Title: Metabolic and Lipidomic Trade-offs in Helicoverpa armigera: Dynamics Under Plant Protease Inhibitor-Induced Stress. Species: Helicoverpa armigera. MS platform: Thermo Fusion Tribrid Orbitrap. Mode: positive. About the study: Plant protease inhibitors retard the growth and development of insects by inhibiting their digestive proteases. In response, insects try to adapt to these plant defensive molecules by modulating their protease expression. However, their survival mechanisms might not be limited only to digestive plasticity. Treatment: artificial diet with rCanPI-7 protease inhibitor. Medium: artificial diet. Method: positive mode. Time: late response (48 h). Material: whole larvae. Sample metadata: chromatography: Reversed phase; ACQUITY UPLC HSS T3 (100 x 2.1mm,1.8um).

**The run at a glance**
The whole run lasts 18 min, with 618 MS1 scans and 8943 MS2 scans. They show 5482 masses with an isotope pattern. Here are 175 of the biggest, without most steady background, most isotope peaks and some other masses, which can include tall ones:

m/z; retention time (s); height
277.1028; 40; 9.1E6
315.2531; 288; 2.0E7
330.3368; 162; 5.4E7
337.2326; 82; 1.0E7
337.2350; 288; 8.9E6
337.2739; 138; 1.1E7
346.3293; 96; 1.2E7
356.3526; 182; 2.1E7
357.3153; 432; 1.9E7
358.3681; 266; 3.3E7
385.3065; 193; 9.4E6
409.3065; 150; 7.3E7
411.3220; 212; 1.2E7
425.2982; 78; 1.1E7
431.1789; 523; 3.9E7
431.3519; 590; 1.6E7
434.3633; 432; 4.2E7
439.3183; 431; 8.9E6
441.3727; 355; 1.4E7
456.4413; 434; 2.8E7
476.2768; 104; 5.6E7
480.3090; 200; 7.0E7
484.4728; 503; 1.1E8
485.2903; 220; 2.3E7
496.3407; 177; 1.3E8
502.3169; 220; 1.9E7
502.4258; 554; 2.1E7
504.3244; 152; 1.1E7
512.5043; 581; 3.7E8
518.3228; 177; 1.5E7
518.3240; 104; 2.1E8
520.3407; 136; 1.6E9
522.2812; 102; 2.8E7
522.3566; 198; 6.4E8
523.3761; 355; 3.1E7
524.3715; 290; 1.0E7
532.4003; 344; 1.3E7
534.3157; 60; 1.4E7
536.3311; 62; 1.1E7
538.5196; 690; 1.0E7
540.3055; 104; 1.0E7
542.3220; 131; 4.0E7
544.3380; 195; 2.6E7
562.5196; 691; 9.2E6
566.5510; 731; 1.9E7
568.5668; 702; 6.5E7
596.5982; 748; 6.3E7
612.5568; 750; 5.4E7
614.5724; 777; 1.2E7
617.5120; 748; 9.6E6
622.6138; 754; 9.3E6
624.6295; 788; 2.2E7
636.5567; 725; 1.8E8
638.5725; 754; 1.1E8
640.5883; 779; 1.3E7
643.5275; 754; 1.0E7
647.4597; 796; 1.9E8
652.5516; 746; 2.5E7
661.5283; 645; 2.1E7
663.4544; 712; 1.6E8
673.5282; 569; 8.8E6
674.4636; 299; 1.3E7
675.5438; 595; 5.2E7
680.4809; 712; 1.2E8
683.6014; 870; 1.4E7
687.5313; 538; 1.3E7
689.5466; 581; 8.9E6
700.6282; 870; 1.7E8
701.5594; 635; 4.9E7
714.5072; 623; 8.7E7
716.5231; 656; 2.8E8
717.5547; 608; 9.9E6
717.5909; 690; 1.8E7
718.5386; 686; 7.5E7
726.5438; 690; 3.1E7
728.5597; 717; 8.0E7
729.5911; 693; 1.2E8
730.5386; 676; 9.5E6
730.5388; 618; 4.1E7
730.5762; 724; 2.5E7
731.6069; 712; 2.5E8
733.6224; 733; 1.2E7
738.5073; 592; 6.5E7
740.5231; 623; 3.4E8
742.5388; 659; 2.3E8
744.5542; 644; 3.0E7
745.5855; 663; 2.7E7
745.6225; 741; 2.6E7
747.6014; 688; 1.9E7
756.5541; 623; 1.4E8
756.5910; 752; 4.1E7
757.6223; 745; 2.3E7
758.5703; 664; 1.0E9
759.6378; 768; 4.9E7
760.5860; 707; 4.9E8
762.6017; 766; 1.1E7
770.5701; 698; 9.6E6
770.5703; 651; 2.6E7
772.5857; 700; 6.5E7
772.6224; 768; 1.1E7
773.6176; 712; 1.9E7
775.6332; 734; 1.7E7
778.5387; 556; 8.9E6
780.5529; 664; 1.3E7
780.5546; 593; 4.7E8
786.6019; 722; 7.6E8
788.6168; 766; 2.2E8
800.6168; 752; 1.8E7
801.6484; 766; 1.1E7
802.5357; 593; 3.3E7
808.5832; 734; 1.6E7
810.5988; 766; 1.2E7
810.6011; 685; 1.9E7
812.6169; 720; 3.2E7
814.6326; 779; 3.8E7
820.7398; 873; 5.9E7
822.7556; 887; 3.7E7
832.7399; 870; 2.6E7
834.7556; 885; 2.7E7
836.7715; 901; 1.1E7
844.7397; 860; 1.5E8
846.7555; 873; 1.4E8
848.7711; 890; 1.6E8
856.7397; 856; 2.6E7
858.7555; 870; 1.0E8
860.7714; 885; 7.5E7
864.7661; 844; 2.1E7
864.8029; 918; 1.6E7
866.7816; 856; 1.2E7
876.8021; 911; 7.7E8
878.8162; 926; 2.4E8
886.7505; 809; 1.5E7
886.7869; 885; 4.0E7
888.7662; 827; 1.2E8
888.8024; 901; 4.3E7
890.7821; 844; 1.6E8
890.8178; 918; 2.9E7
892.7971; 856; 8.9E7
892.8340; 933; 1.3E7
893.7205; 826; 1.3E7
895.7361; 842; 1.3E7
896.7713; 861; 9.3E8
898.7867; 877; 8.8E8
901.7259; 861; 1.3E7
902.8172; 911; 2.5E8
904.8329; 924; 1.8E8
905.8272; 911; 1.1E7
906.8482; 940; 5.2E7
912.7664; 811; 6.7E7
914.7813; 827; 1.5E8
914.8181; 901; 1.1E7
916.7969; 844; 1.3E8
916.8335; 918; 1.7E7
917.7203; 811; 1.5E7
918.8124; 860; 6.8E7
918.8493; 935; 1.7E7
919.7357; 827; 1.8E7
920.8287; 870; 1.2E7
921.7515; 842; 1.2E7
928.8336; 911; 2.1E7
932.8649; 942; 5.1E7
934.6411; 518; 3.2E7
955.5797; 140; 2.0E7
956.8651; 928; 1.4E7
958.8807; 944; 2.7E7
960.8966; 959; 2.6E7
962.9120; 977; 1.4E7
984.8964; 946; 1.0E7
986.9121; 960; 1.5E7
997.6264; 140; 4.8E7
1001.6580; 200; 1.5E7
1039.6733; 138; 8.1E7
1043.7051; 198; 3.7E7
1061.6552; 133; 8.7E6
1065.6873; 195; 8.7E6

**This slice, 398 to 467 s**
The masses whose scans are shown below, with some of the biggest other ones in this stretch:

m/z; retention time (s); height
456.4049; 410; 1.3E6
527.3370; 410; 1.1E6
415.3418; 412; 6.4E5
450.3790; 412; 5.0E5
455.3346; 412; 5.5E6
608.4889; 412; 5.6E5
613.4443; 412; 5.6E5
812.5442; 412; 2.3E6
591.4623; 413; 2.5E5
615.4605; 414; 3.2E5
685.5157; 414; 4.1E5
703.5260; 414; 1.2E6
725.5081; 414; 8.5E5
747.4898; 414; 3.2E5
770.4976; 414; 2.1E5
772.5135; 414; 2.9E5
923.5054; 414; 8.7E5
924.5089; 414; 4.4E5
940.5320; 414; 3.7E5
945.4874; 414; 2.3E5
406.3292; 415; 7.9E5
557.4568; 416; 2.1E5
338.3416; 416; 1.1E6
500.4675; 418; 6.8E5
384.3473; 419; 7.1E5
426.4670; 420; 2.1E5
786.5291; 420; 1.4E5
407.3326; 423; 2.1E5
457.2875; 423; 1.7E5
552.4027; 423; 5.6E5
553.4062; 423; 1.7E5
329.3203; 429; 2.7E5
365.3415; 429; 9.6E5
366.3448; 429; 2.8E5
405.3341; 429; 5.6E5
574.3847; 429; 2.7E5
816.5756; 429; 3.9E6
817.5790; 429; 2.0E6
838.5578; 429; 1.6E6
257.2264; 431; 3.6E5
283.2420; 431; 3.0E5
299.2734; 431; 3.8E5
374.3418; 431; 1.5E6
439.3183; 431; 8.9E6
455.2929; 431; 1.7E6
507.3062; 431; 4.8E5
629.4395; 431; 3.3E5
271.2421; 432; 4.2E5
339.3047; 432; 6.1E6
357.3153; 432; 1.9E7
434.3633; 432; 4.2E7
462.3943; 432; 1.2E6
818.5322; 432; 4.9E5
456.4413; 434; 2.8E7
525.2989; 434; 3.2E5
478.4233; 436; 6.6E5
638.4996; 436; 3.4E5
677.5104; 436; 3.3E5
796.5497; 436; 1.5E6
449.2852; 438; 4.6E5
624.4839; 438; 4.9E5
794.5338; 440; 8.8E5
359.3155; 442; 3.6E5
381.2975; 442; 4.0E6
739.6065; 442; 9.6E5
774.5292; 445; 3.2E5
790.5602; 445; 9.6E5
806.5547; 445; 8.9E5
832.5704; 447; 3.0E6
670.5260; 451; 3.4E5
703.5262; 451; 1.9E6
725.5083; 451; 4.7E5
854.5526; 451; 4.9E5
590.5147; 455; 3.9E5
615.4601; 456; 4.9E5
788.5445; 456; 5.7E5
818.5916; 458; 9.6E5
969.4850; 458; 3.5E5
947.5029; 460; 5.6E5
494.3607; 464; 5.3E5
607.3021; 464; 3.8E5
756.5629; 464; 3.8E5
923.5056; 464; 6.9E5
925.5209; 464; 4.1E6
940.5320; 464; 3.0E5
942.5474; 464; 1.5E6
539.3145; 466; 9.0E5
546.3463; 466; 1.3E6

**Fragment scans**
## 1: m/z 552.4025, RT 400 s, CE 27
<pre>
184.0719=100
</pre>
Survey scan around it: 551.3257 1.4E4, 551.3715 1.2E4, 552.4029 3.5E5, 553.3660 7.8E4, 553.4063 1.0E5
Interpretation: Probably LPC 20:0 or its isomer PC O-20:0, C28H58NO7P, as [M+H]+.
Fragment ions:
184.0719: C5H15NO4P+

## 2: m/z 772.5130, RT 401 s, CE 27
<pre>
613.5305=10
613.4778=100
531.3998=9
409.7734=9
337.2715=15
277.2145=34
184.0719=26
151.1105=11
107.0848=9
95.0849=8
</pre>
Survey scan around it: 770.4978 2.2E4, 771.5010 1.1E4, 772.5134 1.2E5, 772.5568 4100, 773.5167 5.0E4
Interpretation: Probably PE 36:4;O2, C41H74NO10P, as [M+H]+. This scan alone may not settle the call.
Fragment ions:
95.0849: C7H11+
107.0848: C8H11+
151.1105: C10H15O+
184.0719: C5H15NO4P+
277.2145: C18H29O2+
337.2715: C21H37O3+
531.3998: C33H55O5+

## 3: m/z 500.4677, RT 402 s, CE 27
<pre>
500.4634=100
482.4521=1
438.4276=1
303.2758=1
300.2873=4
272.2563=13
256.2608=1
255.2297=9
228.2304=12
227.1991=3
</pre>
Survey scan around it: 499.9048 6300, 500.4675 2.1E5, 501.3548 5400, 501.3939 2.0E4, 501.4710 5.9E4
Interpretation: Ion formula probably C30H62NO4+.
Fragment ions:
227.1991: C14H27O2+
228.2304: C14H30NO+
255.2297: C16H31O2+
272.2563: C16H34NO2+
300.2873: C18H38NO2+
438.4276: C28H56NO2+ (C2H6O2 lost)
482.4521: C30H60NO3+ (H2O lost)
500.4634: precursor

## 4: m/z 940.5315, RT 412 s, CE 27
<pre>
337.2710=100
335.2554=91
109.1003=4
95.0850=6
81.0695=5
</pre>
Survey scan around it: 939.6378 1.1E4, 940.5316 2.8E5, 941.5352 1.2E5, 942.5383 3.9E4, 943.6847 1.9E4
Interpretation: Ion formula probably C45H84NO15P2+. Another ion of the same compound would help confirm this.
Fragment ions:
81.0695: C6H9+
95.0850: C7H11+
109.1003: C8H13+
335.2554: C21H35O3+
337.2710: C21H37O3+

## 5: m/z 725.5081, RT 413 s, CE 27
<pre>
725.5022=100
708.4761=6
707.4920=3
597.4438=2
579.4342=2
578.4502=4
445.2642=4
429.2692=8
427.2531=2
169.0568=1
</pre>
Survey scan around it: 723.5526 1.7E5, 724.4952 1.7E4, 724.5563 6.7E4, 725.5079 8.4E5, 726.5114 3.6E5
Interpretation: Likely formula C41H70N2O7 ([M+Na]+, ion C41H70N2NaO7+). This scan alone may not settle the call.
Fragment ions:
169.0568: C5H10N2NaO3+
427.2531: C23H36N2NaO4+
429.2692: C23H38N2NaO4+
445.2642: C23H38N2NaO5+
578.4502: C36H61NNaO3+ (C5H9NO4 lost)
707.4920: C41H68N2NaO6+ (H2O lost)
708.4761: C41H67NNaO7+ (NH3 lost)
725.5022: precursor

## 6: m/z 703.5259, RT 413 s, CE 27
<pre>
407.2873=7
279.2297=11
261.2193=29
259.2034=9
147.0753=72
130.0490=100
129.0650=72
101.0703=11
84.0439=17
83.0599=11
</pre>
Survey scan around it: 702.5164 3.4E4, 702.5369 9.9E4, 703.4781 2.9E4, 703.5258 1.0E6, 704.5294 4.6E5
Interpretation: Elutes with scan 5, and together they fit one molecule, C41H70N2O7, as [M+Na]+ there and [M+H]+ here. The ion is then C41H71N2O7+.
Fragment ions:
83.0599: C4H7N2+
84.0439: C4H6NO+
101.0703: C4H9N2O+
129.0650: C5H9N2O2+
130.0490: C5H8NO3+
147.0753: C5H11N2O3+
259.2034: C18H27O+
261.2193: C18H29O+
279.2297: C18H31O2+
407.2873: C23H39N2O4+

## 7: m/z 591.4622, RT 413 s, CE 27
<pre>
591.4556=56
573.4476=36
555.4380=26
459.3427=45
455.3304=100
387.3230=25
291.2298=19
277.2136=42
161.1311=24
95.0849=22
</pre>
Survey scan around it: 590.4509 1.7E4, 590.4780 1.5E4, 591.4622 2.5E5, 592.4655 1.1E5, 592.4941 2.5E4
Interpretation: Ion formula probably C36H63O6+.
Fragment ions:
95.0849: C7H11+
161.1311: C12H17+
277.2136: C18H29O2+
291.2298: C19H31O2+
387.3230: C26H43O2+
459.3427: C29H47O4+ (C7H16O2 lost)
555.4380: C36H59O4+ (2 H2O lost)
573.4476: C36H61O5+ (H2O lost)
591.4556: precursor

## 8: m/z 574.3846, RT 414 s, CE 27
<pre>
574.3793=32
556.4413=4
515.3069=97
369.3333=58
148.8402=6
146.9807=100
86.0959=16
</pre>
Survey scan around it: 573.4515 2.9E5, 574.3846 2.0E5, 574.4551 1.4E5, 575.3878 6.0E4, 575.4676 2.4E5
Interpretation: This mass peaks at the same time as that of scan 1, and together they fit one molecule, C28H58NO7P, as [M+H]+ there and [M+Na]+ here. The ion is then C28H58NNaO7P+.
Structure candidates for C28H58NO7P [M+Na]+, most likely first:
CC(C)CCCCCCCCCCCCCC(C)CC(=O)OCC(O)COP(=O)([O-])OCC[N+](C)(C)C: 0.25
CCCCCCCCCCCCCCCCOC(C)(C)C(COP(=O)([O-])OCC[N+](C)(C)C)OC(C)=O: 0.08
other: 0.67
Fragment ions:
86.0959: C5H12N+
146.9807: C2H5NaO4P+
369.3333: C23H45O3+
515.3069: C25H49NaO7P+ (C3H9N lost)
574.3793: precursor

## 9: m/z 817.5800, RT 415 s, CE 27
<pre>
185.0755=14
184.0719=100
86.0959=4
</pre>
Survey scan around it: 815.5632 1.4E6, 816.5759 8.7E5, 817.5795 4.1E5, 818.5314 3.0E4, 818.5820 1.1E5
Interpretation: Probably PC 36:3;O2, C44H82NO10P, as [M+H]+. The selected precursor is its M+1 isotope peak.

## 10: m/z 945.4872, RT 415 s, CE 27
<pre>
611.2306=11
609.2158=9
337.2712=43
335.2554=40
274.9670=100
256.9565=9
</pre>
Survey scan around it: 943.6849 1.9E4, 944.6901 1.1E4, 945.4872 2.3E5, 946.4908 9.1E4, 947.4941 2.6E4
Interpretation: Elutes with scan 4, and the two masses fit one molecule, C45H80O15P2, as [M+NH4]+ there and [M+Na]+ here. Tentatively CCC=CCC=CCC=CCCCCCCCC(=O)OCC(O)COP(=O)(O)OCC(O)COP(=O)(O)OCC(O)COC(=O)CCCCCCCC=CCC=CCCCCC or a related isomer (C45H80O15P2, [M+Na]+). Class: Glycerophospholipids. Another ion of the same compound would help confirm this.
Fragment ions:
256.9565: C3H8NaO8P2+
274.9670: C3H10NaO9P2+
335.2554: C21H35O3+
337.2712: C21H37O3+
609.2158: C24H44NaO12P2+

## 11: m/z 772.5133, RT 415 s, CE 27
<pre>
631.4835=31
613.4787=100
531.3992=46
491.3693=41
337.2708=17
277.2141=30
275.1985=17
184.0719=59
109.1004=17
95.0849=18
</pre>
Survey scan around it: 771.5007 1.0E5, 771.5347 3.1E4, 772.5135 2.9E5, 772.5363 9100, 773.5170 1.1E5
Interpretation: Probably PE 36:4;O2, C41H74NO10P, as [M+H]+.
Fragment ions:
95.0849: C7H11+
109.1004: C8H13+
184.0719: C5H15NO4P+
275.1985: C18H27O2+
277.2141: C18H29O2+
337.2708: C21H37O3+
491.3693: C30H51O5+
531.3992: C33H55O5+
631.4835: C39H68O4P+ (C2H7NO6 lost)

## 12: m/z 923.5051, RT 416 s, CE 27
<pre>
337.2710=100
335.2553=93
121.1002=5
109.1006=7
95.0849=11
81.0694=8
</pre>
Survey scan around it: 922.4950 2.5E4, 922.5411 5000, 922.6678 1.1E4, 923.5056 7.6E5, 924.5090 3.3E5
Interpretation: Elutes with scan 10, and together they fit one molecule, C45H80O15P2, as [M+Na]+ there and [M+H]+ here. The ion is then C45H81O15P2+.
Fragment ions:
81.0694: C6H9+
95.0849: C7H11+
109.1006: C8H13+
121.1002: C9H13+
335.2553: C21H35O3+
337.2710: C21H37O3+

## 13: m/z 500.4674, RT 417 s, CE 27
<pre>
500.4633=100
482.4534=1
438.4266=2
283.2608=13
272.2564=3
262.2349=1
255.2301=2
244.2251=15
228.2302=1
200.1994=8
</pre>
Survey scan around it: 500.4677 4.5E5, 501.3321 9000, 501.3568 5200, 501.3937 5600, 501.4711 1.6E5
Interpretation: Likely formula C30H61NO4 ([M+H]+, ion C30H62NO4+).
Structure candidates for C30H61NO4 [M+H]+, most likely first:
CCCCCCCCCCCCCCCC(=O)OCCN(CCCCCCCC)CCOCCO (in silico): 0.20
other: 0.80
Fragment ions:
200.1994: C12H26NO+
228.2302: C14H30NO+
244.2251: C14H30NO2+
255.2301: C16H31O2+
272.2564: C16H34NO2+
283.2608: C18H35O2+
438.4266: C28H56NO2+ (C2H6O2 lost)
482.4534: C30H60NO3+ (H2O lost)
500.4633: precursor

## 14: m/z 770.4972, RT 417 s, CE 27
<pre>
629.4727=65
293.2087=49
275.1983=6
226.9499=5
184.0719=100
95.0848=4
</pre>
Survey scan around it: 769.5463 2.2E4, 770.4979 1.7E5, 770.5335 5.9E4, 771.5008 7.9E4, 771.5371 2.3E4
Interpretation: Ion formula C41H73NO10P+; adduct and structure open. Class: Glycerophospholipids.
Fragment ions:
95.0848: C7H11+
184.0719: C5H15NO4P+
275.1983: C18H27O2+
293.2087: C18H29O3+
629.4727: C39H65O6+ (C2H8NO4P lost)

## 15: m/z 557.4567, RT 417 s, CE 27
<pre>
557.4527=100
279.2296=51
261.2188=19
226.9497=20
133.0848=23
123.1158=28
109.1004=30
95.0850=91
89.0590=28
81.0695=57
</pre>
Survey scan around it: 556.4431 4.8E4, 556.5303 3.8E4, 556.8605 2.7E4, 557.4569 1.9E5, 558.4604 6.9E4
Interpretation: Ion formula C36H61O4+; adduct and structure open.
Fragment ions:
81.0695: C6H9+
95.0850: C7H11+
109.1004: C8H13+
123.1158: C9H15+
261.2188: C18H29O+
279.2296: C18H31O2+
557.4527: precursor

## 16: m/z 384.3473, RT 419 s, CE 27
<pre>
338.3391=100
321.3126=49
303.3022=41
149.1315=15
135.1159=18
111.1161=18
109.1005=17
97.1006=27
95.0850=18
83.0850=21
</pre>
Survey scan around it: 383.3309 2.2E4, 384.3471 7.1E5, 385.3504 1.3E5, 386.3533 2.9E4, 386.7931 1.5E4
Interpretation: Likely formula C23H45NO3 ([M+H]+, ion C23H46NO3+).
Structure candidates for C23H45NO3 [M+H]+, most likely first:
23-amino-23-oxotricosanoic acid, NC(=O)CCCCCCCCCCCCCCCCCCCCCC(=O)O: 0.13
other: 0.87
Fragment ions:
83.0850: C6H11+
95.0850: C7H11+
97.1006: C7H13+
109.1005: C8H13+
111.1161: C8H15+
135.1159: C10H15+
149.1315: C11H17+
303.3022: C22H39+
321.3126: C22H41O+ (CH5NO2 lost)
338.3391: C22H44NO+ (CH2O2 lost)

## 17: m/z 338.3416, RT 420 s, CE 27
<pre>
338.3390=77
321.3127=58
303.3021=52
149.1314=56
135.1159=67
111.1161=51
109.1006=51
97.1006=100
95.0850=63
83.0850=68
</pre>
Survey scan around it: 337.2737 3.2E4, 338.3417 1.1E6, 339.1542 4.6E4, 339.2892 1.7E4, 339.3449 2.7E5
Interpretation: Ion formula C22H44NO+; adduct and structure open. Class: Fatty Acyls. Possibly formed in the source.
Fragment ions:
83.0850: C6H11+
95.0850: C7H11+
97.1006: C7H13+
109.1006: C8H13+
111.1161: C8H15+
135.1159: C10H15+
149.1314: C11H17+
303.3021: C22H39+ (H2O + NH3 lost)
321.3127: C22H41O+ (NH3 lost)
338.3390: precursor

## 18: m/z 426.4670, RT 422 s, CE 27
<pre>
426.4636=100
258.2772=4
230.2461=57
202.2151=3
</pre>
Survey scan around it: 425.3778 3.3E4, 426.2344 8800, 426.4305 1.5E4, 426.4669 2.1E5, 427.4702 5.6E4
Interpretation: Ion formula C28H60NO+; adduct and structure open.
Fragment ions:
202.2151: C12H28NO+
230.2461: C14H32NO+ (C14H28 lost)
258.2772: C16H36NO+ (C12H24 lost)
426.4636: precursor

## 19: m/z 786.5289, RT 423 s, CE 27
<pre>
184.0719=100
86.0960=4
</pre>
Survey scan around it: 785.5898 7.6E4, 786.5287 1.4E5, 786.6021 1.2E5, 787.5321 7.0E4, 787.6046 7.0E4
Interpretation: Ion formula probably C42H77NO10P+.
Fragment ions:
86.0960: C5H12N+
184.0719: C5H15NO4P+

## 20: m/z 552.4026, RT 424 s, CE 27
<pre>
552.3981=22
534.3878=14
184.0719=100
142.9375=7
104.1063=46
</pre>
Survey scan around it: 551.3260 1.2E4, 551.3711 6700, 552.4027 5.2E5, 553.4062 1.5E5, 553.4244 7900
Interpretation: Level 3: LPC 20:0 | C28H58NO7P | [M+H]+.
Fragment ions:
104.1063: C5H14NO+
184.0719: C5H15NO4P+
534.3878: C28H57NO6P+ (H2O lost)
552.3981: precursor

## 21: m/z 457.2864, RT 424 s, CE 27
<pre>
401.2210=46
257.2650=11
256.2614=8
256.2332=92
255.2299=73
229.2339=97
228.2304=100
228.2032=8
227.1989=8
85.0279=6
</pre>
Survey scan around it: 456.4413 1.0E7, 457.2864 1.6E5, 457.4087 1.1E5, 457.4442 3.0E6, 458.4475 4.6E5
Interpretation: Mass differences fit C4H8 to 401.2210. Fragments with one fitting formula: 85.0279 C4H5O2+. The spectrum may be mixed.

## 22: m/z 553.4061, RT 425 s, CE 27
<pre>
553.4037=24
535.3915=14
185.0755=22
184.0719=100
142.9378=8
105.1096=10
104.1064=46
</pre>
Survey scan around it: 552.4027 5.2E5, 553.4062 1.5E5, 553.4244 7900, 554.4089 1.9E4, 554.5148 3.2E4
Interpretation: Probably PC O-20:0, C28H58NO7P, as [M+H]+. The selected precursor is its M+1 isotope peak.

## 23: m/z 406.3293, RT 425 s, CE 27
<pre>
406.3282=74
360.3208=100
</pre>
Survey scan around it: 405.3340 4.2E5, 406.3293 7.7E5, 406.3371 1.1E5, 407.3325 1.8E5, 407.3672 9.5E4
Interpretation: Likely formula C23H45NO3 ([M+Na]+, ion C23H45NNaO3+). Another ion of the same compound would help confirm this.
Fragment ions:
360.3208: C22H43NNaO+ (CH2O2 lost)
406.3282: precursor

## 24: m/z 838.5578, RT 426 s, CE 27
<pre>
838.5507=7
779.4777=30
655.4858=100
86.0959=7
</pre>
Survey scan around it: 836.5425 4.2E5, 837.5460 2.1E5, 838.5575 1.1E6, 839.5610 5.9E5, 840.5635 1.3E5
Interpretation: Probably PC 36:3;O2, C44H82NO10P, as [M+Na]+. Another ion of the same compound would help confirm this.
Fragment ions:
86.0959: C5H12N+
779.4777: C41H73NaO10P+ (C3H9N lost)
838.5507: precursor

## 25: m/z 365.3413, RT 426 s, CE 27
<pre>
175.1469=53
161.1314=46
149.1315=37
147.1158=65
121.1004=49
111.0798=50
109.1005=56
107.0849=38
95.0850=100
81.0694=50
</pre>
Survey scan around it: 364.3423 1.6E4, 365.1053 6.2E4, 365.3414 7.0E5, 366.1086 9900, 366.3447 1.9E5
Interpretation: Ion formula C24H45O2+; adduct and structure open.
Fragment ions:
81.0694: C6H9+
95.0850: C7H11+
107.0849: C8H11+
109.1005: C8H13+
111.0798: C7H11O+
121.1004: C9H13+
147.1158: C11H15+
149.1315: C11H17+
161.1314: C12H17+
175.1469: C13H19+

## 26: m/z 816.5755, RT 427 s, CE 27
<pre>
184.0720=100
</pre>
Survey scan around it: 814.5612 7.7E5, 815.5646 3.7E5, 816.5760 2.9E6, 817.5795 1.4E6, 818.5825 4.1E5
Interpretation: Elutes with scan 24, and together they fit one molecule, C44H82NO10P, as [M+Na]+ there and [M+H]+ here. Probably PC 36:3;O2, C44H82NO10P, as [M+H]+.
Fragment ions:
184.0720: C5H15NO4P+

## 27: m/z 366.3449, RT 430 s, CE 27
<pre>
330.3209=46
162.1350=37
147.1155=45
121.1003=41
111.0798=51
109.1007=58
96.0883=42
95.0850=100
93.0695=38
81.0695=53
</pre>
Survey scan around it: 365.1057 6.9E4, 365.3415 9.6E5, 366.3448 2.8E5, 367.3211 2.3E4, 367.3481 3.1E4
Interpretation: A weak lead: FA 24:2, C24H44O2, [M+H]+. The selected precursor is its M+1 isotope peak.

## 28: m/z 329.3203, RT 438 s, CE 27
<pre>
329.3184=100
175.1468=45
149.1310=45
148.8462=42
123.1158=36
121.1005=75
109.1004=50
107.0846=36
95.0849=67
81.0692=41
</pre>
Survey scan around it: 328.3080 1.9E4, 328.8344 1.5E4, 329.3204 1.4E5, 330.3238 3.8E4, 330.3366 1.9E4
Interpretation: Ion formula C24H41+; adduct and structure open.
Fragment ions:
81.0692: C6H9+
95.0849: C7H11+
107.0846: C8H11+
109.1004: C8H13+
121.1005: C9H13+
123.1158: C9H15+
149.1310: C11H17+ (C13H24 lost)
175.1468: C13H19+ (C11H22 lost)
329.3184: precursor

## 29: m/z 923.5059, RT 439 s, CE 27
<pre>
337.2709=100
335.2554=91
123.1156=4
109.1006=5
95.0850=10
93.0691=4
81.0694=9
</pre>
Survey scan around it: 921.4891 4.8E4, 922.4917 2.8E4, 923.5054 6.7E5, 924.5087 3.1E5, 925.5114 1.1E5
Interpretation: This mass peaks at the same time as that of scan 10, and together they fit one molecule, C45H80O15P2, as [M+Na]+ there and [M+H]+ here. So this ion is probably C45H81O15P2+.
Fragment ions:
81.0694: C6H9+
93.0691: C7H9+
95.0850: C7H11+
109.1006: C8H13+
123.1156: C9H15+
335.2554: C21H35O3+
337.2709: C21H37O3+

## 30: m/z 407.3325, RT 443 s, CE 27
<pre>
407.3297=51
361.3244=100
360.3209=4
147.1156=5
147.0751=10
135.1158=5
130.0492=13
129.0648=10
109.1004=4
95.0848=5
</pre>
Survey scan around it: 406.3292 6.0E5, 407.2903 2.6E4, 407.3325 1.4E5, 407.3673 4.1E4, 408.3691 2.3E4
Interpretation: Mass differences fit CH2O2 to 361.3244. Fragments with one fitting formula: 147.0751 C5H11N2O3+, 135.1158 C10H15+, 130.0492 C5H8NO3+, 129.0648 C5H9N2O2+, 95.0848 C7H11+.

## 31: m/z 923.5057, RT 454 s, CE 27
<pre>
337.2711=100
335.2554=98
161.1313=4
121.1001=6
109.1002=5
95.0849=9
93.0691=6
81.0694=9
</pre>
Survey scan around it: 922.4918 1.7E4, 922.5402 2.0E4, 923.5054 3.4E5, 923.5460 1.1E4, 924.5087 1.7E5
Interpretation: This mass peaks at the same time as that of scan 10, and together they fit one molecule, C45H80O15P2, as [M+Na]+ there and [M+H]+ here. That would make the ion C45H81O15P2+.
Fragment ions:
81.0694: C6H9+
93.0691: C7H9+
95.0849: C7H11+
109.1002: C8H13+
121.1001: C9H13+
161.1313: C12H17+
335.2554: C21H35O3+
337.2711: C21H37O3+

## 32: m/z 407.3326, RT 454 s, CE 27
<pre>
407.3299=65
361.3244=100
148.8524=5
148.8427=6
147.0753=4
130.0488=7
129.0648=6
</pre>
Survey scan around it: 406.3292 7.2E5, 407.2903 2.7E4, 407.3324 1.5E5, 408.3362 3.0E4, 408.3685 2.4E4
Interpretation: Ion formula C23H45NNaO3+; adduct and structure open. The selected precursor is its M+1 isotope peak.

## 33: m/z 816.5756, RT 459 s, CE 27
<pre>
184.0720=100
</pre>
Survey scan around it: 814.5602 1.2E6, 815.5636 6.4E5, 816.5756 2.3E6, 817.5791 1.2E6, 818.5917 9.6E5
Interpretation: This mass peaks at the same time as that of scan 24, and together they fit one molecule, C44H82NO10P, as [M+Na]+ there and [M+H]+ here. So this ion is probably C44H83NO10P+.
Fragment ions:
184.0720: C5H15NO4P+

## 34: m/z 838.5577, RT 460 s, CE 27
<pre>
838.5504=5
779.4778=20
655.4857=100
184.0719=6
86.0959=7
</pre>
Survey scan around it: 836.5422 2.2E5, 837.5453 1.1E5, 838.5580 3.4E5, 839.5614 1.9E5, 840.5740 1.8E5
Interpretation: Probably PC 36:3;O2, C44H82NO10P, as [M+Na]+. Another ion of the same compound would help confirm this.
Fragment ions:
86.0959: C5H12N+
779.4778: C41H73NaO10P+ (C3H9N lost)
838.5504: precursor

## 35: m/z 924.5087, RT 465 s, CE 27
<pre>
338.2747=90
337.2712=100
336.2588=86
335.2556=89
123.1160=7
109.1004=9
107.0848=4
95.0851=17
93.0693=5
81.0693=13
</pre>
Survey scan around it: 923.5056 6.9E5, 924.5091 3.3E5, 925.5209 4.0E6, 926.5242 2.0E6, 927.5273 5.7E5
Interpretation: Tentatively CCC=CCC=CCC=CCCCCCCCC(=O)OCC(O)COP(=O)(O)OCC(O)COP(=O)(O)OCC(O)COC(=O)CCCCCCCC=CCC=CCCCCC or a related isomer (C45H80O15P2, [M+H]+). Class: Glycerophospholipids. The selected precursor is its M+1 isotope peak.

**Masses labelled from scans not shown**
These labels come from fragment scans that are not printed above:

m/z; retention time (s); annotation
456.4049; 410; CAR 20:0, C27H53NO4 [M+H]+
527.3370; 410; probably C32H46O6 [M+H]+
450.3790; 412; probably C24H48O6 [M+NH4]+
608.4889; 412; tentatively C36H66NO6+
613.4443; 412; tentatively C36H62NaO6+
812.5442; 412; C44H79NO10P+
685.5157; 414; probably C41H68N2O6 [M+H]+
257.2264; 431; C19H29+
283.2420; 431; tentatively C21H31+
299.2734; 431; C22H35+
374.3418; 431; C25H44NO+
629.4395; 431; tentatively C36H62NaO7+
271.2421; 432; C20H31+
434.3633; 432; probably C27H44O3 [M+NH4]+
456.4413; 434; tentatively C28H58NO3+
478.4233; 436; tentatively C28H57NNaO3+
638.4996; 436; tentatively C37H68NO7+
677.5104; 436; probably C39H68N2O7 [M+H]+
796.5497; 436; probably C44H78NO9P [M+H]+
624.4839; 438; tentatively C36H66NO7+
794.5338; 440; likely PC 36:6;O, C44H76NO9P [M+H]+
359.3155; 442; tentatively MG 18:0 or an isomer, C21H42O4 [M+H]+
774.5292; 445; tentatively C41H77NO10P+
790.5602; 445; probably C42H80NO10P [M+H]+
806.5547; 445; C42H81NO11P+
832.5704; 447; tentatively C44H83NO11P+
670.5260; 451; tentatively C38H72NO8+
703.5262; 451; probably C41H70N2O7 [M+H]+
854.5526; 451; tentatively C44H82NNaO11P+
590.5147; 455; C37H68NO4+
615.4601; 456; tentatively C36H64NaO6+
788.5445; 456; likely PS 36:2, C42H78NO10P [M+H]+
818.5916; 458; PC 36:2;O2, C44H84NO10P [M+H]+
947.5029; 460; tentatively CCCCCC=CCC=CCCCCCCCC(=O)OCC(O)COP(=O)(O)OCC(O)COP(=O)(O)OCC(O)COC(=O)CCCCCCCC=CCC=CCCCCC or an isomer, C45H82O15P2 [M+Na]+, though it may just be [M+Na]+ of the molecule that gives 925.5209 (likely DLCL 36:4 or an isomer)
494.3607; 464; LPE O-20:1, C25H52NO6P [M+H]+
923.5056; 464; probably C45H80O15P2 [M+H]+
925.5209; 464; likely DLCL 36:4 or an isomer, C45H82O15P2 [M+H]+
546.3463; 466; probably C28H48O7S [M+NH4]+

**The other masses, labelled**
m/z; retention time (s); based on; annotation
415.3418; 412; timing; probably [M+H-H2O]+ of the molecule that gives 450.3790 (C24H48O6)
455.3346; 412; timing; probably [M+Na]+ of the molecule that gives 450.3790 (C24H48O6)
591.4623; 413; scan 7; tentatively C36H63O6+
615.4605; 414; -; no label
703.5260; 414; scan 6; tentatively C41H71N2O7+
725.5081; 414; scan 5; probably C41H70N2O7 [M+Na]+
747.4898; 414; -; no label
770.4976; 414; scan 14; C41H73NO10P+
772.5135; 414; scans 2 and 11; likely PE 36:4;O2, C41H74NO10P [M+H]+
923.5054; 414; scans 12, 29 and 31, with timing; probably [M+H]+ of the molecule that gives 945.4874 (C45H80O15P2)
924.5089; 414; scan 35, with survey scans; probably an isotope peak of 923.5054
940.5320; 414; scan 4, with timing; probably [M+NH4]+ of the molecule that gives 945.4874 (C45H80O15P2)
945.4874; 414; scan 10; tentatively CCC=CCC=CCC=CCCCCCCCC(=O)OCC(O)COP(=O)(O)OCC(O)COP(=O)(O)OCC(O)COC(=O)CCCCCCCC=CCC=CCCCCC or an isomer, C45H80O15P2 [M+Na]+
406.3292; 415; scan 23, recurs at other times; probably C23H45NO3 [M+Na]+ (perhaps background, or a peak's tail)
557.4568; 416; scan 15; C36H61O4+
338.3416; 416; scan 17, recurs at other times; C22H44NO+ (perhaps background, or a peak's tail)
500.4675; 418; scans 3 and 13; probably C30H61NO4 [M+H]+
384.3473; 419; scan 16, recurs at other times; probably C23H45NO3 [M+H]+ (perhaps background, or a peak's tail)
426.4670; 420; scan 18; C28H60NO+
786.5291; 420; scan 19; tentatively C42H77NO10P+
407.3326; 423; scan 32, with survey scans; probably an isotope peak of 405.3341
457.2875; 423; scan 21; no label
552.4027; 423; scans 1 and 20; likely LPC 20:0 or its isomer PC O-20:0, C28H58NO7P [M+H]+, often an added standard
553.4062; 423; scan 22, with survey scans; probably an isotope peak of 552.4027
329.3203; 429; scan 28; C24H41+
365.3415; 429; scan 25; C24H45O2+
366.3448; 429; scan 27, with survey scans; probably an isotope peak of 365.3415
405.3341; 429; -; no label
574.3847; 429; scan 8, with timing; probably [M+Na]+ of the molecule that gives 552.4027 (likely LPC 20:0 or its isomer PC O-20:0), often an added standard
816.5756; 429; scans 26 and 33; likely PC 36:3;O2, C44H82NO10P [M+H]+
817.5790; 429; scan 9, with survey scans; probably an isotope peak of 816.5756
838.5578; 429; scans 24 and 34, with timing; probably [M+Na]+ of the molecule that gives 816.5756 (likely PC 36:3;O2)
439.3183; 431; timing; probably [M+Na]+ of the molecule that gives 434.3633 (C27H44O3)
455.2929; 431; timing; probably [M+K]+ of the molecule that gives 434.3633 (C27H44O3)
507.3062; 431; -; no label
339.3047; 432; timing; probably [M+H-H2O]+ of the molecule that gives 374.3418 (C25H40O)
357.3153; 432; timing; probably [M+H]+ of the molecule that gives 374.3418 (C25H40O)
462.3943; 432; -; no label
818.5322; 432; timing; probably [M+Na]+ of the molecule that gives 796.5497 (C44H78NO9P)
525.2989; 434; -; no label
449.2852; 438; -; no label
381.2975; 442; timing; probably [M+Na]+ of the molecule that gives 359.3155 (tentatively MG 18:0 or an isomer)
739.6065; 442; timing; probably [2M+Na]+ of the molecule that gives 359.3155 (tentatively MG 18:0 or an isomer)
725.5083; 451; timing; probably [M+Na]+ of the molecule that gives 703.5262 (C41H70N2O7)
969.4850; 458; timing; probably [M+2Na-H]+ of the molecule that gives 925.5209 (likely DLCL 36:4 or an isomer)
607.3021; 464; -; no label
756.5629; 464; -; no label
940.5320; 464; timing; probably [M+NH4]+ of the molecule that gives 923.5056 (C45H80O15P2)
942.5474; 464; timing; probably [M+NH4]+ of the molecule that gives 925.5209 (likely DLCL 36:4 or an isomer)
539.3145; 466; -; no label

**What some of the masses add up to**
- At 412 s, 3 masses probably come from one molecule, C24H48O6: 450.3790 [M+NH4]+, 455.3346 [M+Na]+ and 415.3418 [M+H-H2O]+.
- At 414 s, 3 masses probably come from one molecule, tentatively CCC=CCC=CCC=CCCCCCCCC(=O)OCC(O)COP(=O)(O)OCC(O)COP(=O)(O)OCC(O)COC(=O)CCCCCCCC=CCC=CCCCCC or an isomer (C45H80O15P2): 945.4874 [M+Na]+, 923.5054 [M+H]+ and 940.5320 [M+NH4]+.
- At 423 s, 2 masses probably come from one molecule, likely LPC 20:0 or its isomer PC O-20:0 (C28H58NO7P), often an added standard: 552.4027 [M+H]+ and 574.3847 [M+Na]+.
- At 429 s, 2 masses probably come from one molecule, likely PC 36:3;O2 (C44H82NO10P): 816.5756 [M+H]+ and 838.5578 [M+Na]+.
- At 431 s, 3 masses probably come from one molecule, C25H40O: 374.3418 [M+NH4]+, 357.3153 [M+H]+ and 339.3047 [M+H-H2O]+.
- At 432 s, 3 masses probably come from one molecule, C27H44O3: 434.3633 [M+NH4]+, 439.3183 [M+Na]+ and 455.2929 [M+K]+.
- At 436 s, 2 masses probably come from one molecule, C44H78NO9P: 796.5497 [M+H]+ and 818.5322 [M+Na]+.
- At 442 s, 3 masses probably come from one molecule, tentatively MG 18:0 or an isomer (C21H42O4): 359.3155 [M+H]+, 381.2975 [M+Na]+ and 739.6065 [2M+Na]+.
- At 451 s, 2 masses probably come from one molecule, C41H70N2O7: 703.5262 [M+H]+ and 725.5083 [M+Na]+.
- At 464 s, 3 masses probably come from one molecule, likely DLCL 36:4 or an isomer (C45H82O15P2): 925.5209 [M+H]+, 942.5474 [M+NH4]+ and 969.4850 [M+2Na-H]+.
- At 464 s, 2 masses probably come from one molecule, C45H80O15P2: 923.5056 [M+H]+ and 940.5320 [M+NH4]+.